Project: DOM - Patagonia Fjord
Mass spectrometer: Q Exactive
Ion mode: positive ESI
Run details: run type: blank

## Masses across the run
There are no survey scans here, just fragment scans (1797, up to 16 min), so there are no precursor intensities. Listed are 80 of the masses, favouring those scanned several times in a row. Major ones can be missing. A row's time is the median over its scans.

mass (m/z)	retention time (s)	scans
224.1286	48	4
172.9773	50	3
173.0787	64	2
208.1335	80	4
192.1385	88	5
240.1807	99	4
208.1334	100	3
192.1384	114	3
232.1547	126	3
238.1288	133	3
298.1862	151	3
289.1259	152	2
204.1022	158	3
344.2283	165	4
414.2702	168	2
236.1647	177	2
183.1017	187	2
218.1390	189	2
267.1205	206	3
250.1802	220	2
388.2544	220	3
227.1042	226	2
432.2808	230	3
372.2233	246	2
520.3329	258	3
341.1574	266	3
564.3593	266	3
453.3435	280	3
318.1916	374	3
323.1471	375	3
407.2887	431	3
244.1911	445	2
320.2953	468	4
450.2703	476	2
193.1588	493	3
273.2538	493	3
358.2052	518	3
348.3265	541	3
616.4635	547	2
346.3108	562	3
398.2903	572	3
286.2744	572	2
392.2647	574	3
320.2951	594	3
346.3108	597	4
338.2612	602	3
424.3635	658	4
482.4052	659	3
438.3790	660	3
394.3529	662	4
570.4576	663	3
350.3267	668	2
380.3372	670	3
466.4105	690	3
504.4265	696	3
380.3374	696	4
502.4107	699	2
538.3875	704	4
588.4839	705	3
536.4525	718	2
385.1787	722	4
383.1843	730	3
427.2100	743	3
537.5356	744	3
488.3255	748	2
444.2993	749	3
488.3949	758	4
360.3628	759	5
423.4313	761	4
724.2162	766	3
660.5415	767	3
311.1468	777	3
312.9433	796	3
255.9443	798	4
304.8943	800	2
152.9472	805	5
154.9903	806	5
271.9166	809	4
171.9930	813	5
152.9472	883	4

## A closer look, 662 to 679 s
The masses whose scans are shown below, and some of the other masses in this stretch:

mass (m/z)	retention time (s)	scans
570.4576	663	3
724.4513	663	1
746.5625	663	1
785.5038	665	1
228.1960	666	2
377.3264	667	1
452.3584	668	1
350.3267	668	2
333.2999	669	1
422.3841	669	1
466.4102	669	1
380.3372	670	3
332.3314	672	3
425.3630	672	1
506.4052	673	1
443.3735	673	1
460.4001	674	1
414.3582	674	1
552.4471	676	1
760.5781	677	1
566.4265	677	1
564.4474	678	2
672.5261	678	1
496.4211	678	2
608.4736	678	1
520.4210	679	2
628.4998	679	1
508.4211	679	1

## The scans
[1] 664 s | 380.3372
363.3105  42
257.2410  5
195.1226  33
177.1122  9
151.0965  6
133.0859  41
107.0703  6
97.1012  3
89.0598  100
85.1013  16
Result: Likely 3,6,9,12-Tetraoxatetracosan-1-ol, CCCCCCCCCCCCOCCOCCOCCOCCO or a close isomer (C20H42O5, [M+NH4]+).
Peak formulas, by exact mass: 85.1013 C6H13+ | 107.0703 C4H11O3+ | 151.0965 C6H15O4+ | 195.1226 C8H19O5+ loss of C12H27N | 363.3105 C20H43O5+ loss of NH3

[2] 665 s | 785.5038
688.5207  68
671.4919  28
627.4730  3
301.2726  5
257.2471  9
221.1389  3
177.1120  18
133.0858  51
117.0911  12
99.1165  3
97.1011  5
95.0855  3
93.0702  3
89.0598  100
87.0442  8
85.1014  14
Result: Low-mass fragments fit 133.0858 C6H13O3+, 117.0911 C6H13O2+, 89.0598 C4H9O2+, 87.0442 C4H7O2+, 85.1014 C6H13+. Possible markers: 133.0858 (polyethylene glycol unit), 89.0598 (polyethylene glycol unit).

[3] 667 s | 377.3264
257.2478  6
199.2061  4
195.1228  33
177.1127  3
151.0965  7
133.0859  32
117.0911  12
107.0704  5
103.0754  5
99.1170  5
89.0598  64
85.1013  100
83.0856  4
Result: The ion is C21H45O5+.
Peak formulas, by exact mass: 83.0856 C6H11+ | 85.1013 C6H13+ | 99.1170 C7H15+ | 103.0754 C5H11O2+ | 107.0704 C4H11O3+ | 117.0911 C6H13O2+ | 151.0965 C6H15O4+ | 195.1228 C8H19O5+ loss of C13H26 | 199.2061 C13H27O+ loss of C8H18O4 | 257.2478 C16H33O2+ loss of C5H12O3

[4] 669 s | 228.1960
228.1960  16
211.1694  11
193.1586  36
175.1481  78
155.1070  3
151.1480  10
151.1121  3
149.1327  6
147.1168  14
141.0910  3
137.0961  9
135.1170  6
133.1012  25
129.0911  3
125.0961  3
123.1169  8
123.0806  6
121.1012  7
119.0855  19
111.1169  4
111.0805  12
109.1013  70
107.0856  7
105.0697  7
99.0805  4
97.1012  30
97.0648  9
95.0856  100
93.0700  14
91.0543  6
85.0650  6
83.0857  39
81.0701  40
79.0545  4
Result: The ion is C13H26NO2+. Likely class: Fatty Acyls.
Peak formulas, by exact mass: 79.0545 C6H7+ | 81.0701 C6H9+ loss of C7H17NO2 | 83.0857 C6H11+ loss of C7H15NO2 | 85.0650 C5H9O+ loss of C8H17NO | 91.0543 C7H7+ | 93.0700 C7H9+ | 95.0856 C7H11+ loss of C6H15NO2 | 97.0648 C6H9O+ loss of C7H17NO | 97.1012 C7H13+ loss of C6H13NO2 | 105.0697 C8H9+ | 107.0856 C8H11+ | 109.1013 C8H13+ loss of C5H13NO2 | 111.0805 C7H11O+ loss of C6H15NO | 111.1169 C8H15+ loss of C5H11NO2 | 119.0855 C9H11+ | 121.1012 C9H13+ | 123.0806 C8H11O+ | 123.1169 C9H15+ loss of C4H11NO2 | 133.1012 C10H13+ | 135.1170 C10H15+ | 147.1168 C11H15+ | 149.1327 C11H17+ | 151.1480 C11H19+ loss of C2H7NO2 | 175.1481 C13H19+ loss of 2 H2O + NH3 | 193.1586 C13H21O+ loss of H2O + NH3 | 211.1694 C13H23O2+ loss of NH3 | 228.1960 precursor

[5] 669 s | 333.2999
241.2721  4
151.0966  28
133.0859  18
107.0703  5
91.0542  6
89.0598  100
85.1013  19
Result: The ion is C19H41O4+. Likely class: Organooxygen compounds.
Peak formulas, by exact mass: 85.1013 C6H13+ | 91.0542 C7H7+ | 107.0703 C4H11O3+ | 151.0966 C6H15O4+ loss of C13H26

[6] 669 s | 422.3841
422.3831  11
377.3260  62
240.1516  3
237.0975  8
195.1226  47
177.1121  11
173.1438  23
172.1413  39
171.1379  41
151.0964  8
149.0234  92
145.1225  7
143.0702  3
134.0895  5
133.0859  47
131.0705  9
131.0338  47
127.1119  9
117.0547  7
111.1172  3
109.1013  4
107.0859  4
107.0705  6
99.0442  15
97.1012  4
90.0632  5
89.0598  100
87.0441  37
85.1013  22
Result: Ion formula probably C23H52NO5+.
Candidates for C23H48O5 [M+NH4]+, with the chance of each: 2-[2-[2-(2-pentadecoxyethoxy)ethoxy]ethoxy]ethanol, CCCCCCCCCCCCCCCOCCOCCOCCOCCO 0.34 | other 0.66
Peak formulas, by exact mass: 85.1013 C6H13+ | 87.0441 C4H7O2+ | 97.1012 C7H13+ | 99.0442 C5H7O2+ | 107.0705 C4H11O3+ | 109.1013 C8H13+ | 117.0547 C5H9O3+ | 127.1119 C8H15O+ | 131.0705 C6H11O3+ | 145.1225 C8H17O2+ | 151.0964 C6H15O4+ | 171.1379 C10H19O2+ | 195.1226 C8H19O5+ | 377.3260 C21H45O5+ loss of C2H7N | 422.3831 precursor

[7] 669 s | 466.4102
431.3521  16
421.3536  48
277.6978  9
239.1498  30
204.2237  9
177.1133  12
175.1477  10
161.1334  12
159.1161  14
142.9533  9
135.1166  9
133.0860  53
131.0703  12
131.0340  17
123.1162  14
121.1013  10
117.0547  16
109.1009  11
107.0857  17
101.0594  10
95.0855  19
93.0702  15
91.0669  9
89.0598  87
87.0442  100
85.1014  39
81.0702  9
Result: Ion formula probably C25H56NO6+.
Peak formulas, by exact mass: 81.0702 C6H9+ | 85.1014 C6H13+ | 87.0442 C4H7O2+ | 93.0702 C7H9+ | 95.0855 C7H11+ | 101.0594 C5H9O2+ | 107.0857 C8H11+ | 109.1009 C8H13+ | 117.0547 C5H9O3+ | 121.1013 C9H13+ | 123.1162 C9H15+ | 131.0340 C5H7O4+ | 131.0703 C6H11O3+ | 135.1166 C10H15+ | 159.1161 C12H15+ | 161.1334 C12H17+ | 175.1477 C13H19+ | 239.1498 C10H23O6+ | 421.3536 C23H49O6+ loss of C2H7N

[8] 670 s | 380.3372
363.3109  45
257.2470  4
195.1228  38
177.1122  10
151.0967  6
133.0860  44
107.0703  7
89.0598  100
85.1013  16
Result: Likely 3,6,9,12-Tetraoxatetracosan-1-ol, CCCCCCCCCCCCOCCOCCOCCOCCO or a close isomer (C20H42O5, [M+NH4]+). Likely class: Organooxygen compounds.
Peak formulas, by exact mass: 85.1013 C6H13+ | 107.0703 C4H11O3+ | 151.0967 C6H15O4+ | 195.1228 C8H19O5+ loss of C12H27N | 363.3109 C20H43O5+ loss of NH3

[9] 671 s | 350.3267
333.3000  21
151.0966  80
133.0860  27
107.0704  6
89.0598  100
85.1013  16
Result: [M+NH4]+ of C19H40O4; a weak lead is 2-[2-(2-tridecoxyethoxy)ethoxy]ethanol, CCCCCCCCCCCCCOCCOCCOCCO or something close to it.
Peak formulas, by exact mass: 85.1013 C6H13+ | 107.0704 C4H11O3+ | 151.0966 C6H15O4+ loss of C13H29N | 333.3000 C19H41O4+ loss of NH3

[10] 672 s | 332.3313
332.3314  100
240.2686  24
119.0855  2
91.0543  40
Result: [M]+ of C23H42N: Benzyl-dimethyl-tetradecylammonium, CCCCCCCCCCCCCC[N+](C)(C)Cc1ccccc1, or an isomer much like it.
Peak formulas, by exact mass: 91.0543 C7H7+ | 119.0855 C9H11+ | 240.2686 C16H34N+ loss of C7H8 | 332.3314 precursor

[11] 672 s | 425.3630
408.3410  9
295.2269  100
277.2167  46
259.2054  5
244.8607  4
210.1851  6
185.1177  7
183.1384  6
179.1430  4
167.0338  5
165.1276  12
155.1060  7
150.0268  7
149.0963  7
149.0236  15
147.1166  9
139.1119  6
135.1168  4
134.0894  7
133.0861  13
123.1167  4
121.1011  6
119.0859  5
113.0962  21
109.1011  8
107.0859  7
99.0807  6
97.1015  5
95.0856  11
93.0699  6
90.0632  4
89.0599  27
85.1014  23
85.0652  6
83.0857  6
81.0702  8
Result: Low-mass fragments fit 165.1276 C11H17O+, 149.0963 C10H13O+, 147.1166 C11H15+, 139.1119 C9H15O+, 133.0861 C6H13O3+, 121.1011 C9H13+, 113.0962 C7H13O+, 109.1011 C8H13+, 107.0859 C8H11+, 99.0807 C6H11O+, 95.0856 C7H11+, 93.0699 C7H9+, 89.0599 C4H9O2+, 85.1014 C6H13+, 85.0652 C5H9O+, 83.0857 C6H11+, 81.0702 C6H9+. Possible markers: 89.0599 (polyethylene glycol unit).

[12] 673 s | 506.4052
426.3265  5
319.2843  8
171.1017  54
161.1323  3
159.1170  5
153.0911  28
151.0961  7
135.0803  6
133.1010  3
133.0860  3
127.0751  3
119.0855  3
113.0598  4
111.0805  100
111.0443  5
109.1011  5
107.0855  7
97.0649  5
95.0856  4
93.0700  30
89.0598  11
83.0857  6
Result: Ion formula probably C27H56NO7+.
Peak formulas, by exact mass: 83.0857 C6H11+ | 93.0700 C7H9+ | 97.0649 C6H9O+ | 107.0855 C8H11+ | 109.1011 C8H13+ | 111.0443 C6H7O2+ | 111.0805 C7H11O+ | 135.0803 C9H11O+ | 151.0961 C6H15O4+ | 153.0911 C9H13O2+ | 159.1170 C12H15+ | 171.1017 C9H15O3+ | 319.2843 C18H39O4+ loss of C9H17NO3

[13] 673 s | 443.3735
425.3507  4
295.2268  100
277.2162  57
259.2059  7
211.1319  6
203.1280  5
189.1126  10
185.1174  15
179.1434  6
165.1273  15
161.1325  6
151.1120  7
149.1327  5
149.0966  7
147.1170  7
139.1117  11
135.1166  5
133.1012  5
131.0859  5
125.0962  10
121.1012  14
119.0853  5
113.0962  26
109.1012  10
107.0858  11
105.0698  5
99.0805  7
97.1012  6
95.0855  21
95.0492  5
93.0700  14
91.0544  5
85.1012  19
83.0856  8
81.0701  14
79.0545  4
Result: Low-mass fragments fit 165.1273 C11H17O+, 161.1325 C12H17+, 151.1120 C10H15O+, 149.1327 C11H17+, 149.0966 C10H13O+, 147.1170 C11H15+, 139.1117 C9H15O+, 133.1012 C10H13+, 125.0962 C8H13O+, 121.1012 C9H13+, 119.0853 C9H11+, 113.0962 C7H13O+, 109.1012 C8H13+, 107.0858 C8H11+, 99.0805 C6H11O+, 97.1012 C7H13+, 95.0855 C7H11+, 93.0700 C7H9+, 85.1012 C6H13+, 83.0856 C6H11+, 81.0701 C6H9+. Ranked ion formulas (unconfirmed): C26H51O5+, score 0.33.

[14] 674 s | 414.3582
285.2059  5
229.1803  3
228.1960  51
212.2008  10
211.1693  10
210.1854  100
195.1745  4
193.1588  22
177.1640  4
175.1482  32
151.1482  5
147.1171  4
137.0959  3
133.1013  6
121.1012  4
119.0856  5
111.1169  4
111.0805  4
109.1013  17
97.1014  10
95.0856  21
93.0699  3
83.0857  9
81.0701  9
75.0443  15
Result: Ion formula probably C24H48NO4+.
Peak formulas, by exact mass: 75.0443 C3H7O2+ | 81.0701 C6H9+ | 83.0857 C6H11+ | 95.0856 C7H11+ | 97.1014 C7H13+ | 109.1013 C8H13+ | 119.0856 C9H11+ | 133.1013 C10H13+ | 147.1171 C11H15+ | 151.1482 C11H19+ | 175.1482 C13H19+ | 177.1640 C13H21+ | 193.1588 C13H21O+ | 195.1745 C13H23O+ | 210.1854 C13H24NO+ | 211.1693 C13H23O2+ | 212.2008 C13H26NO+ | 228.1960 C13H26NO2+ loss of C11H22O2 | 285.2059 C16H29O4+ loss of C8H19N

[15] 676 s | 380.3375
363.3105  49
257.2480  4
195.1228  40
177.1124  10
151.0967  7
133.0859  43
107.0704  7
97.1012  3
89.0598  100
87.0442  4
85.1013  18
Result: Likely 3,6,9,12-Tetraoxatetracosan-1-ol, CCCCCCCCCCCCOCCOCCOCCOCCO or a close isomer (C20H42O5, [M+NH4]+).
Peak formulas, by exact mass: 85.1013 C6H13+ | 107.0704 C4H11O3+ | 151.0967 C6H15O4+ | 195.1228 C8H19O5+ loss of C12H27N | 363.3105 C20H43O5+ loss of NH3

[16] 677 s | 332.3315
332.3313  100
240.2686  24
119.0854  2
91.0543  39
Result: [M]+ of C23H42N: Benzyl-dimethyl-tetradecylammonium, CCCCCCCCCCCCCC[N+](C)(C)Cc1ccccc1, or an isomer much like it. Likely class: Benzene and substituted derivatives.
Peak formulas, by exact mass: 91.0543 C7H7+ | 119.0854 C9H11+ | 240.2686 C16H34N+ loss of C7H8 | 332.3313 precursor

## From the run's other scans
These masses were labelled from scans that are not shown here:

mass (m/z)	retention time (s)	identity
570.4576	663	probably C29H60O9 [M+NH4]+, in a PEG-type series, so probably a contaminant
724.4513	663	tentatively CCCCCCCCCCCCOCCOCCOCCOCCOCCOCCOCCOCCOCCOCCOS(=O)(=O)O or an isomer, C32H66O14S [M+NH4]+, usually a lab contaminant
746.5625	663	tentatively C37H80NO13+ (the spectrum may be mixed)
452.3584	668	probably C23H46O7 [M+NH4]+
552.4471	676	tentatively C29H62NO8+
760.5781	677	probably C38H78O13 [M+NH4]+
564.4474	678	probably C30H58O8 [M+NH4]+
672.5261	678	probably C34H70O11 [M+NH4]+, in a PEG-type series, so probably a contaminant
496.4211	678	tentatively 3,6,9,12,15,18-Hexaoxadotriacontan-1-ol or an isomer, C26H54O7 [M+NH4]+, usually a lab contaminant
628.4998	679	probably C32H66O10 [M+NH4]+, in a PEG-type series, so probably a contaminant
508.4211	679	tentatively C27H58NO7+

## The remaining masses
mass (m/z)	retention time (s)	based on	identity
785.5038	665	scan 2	unknown
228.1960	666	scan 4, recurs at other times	C13H26NO2+ (perhaps background, or a peak's tail)
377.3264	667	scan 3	C21H45O5+
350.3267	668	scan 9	tentatively 2-[2-(2-tridecoxyethoxy)ethoxy]ethanol or an isomer, C19H40O4 [M+NH4]+, usually a lab contaminant
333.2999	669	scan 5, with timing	probably [M+H]+ of the molecule that gives 350.3267 (tentatively 2-[2-(2-tridecoxyethoxy)ethoxy]ethanol or an isomer), usually a lab contaminant
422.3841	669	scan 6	tentatively C23H52NO5+
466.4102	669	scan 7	tentatively C25H56NO6+
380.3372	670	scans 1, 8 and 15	likely 3,6,9,12-Tetraoxatetracosan-1-ol or an isomer, C20H42O5 [M+NH4]+, usually a lab contaminant
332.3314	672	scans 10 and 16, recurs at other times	Benzyl-dimethyl-tetradecylammonium or an isomer, C23H42N [M]+, usually a lab contaminant (perhaps background, or a peak's tail)
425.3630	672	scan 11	unknown
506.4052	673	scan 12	tentatively C27H56NO7+
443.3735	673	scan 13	unknown
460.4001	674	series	likely an ethoxylated polymer, one of a series with steps of C2H4O
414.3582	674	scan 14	tentatively C24H48NO4+
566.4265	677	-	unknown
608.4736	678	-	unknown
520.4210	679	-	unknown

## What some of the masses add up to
- At 668 s, 2 masses probably come from one molecule, tentatively 2-[2-(2-tridecoxyethoxy)ethoxy]ethanol or an isomer (C19H40O4), usually a lab contaminant: 350.3267 [M+NH4]+ and 333.2999 [M+H]+.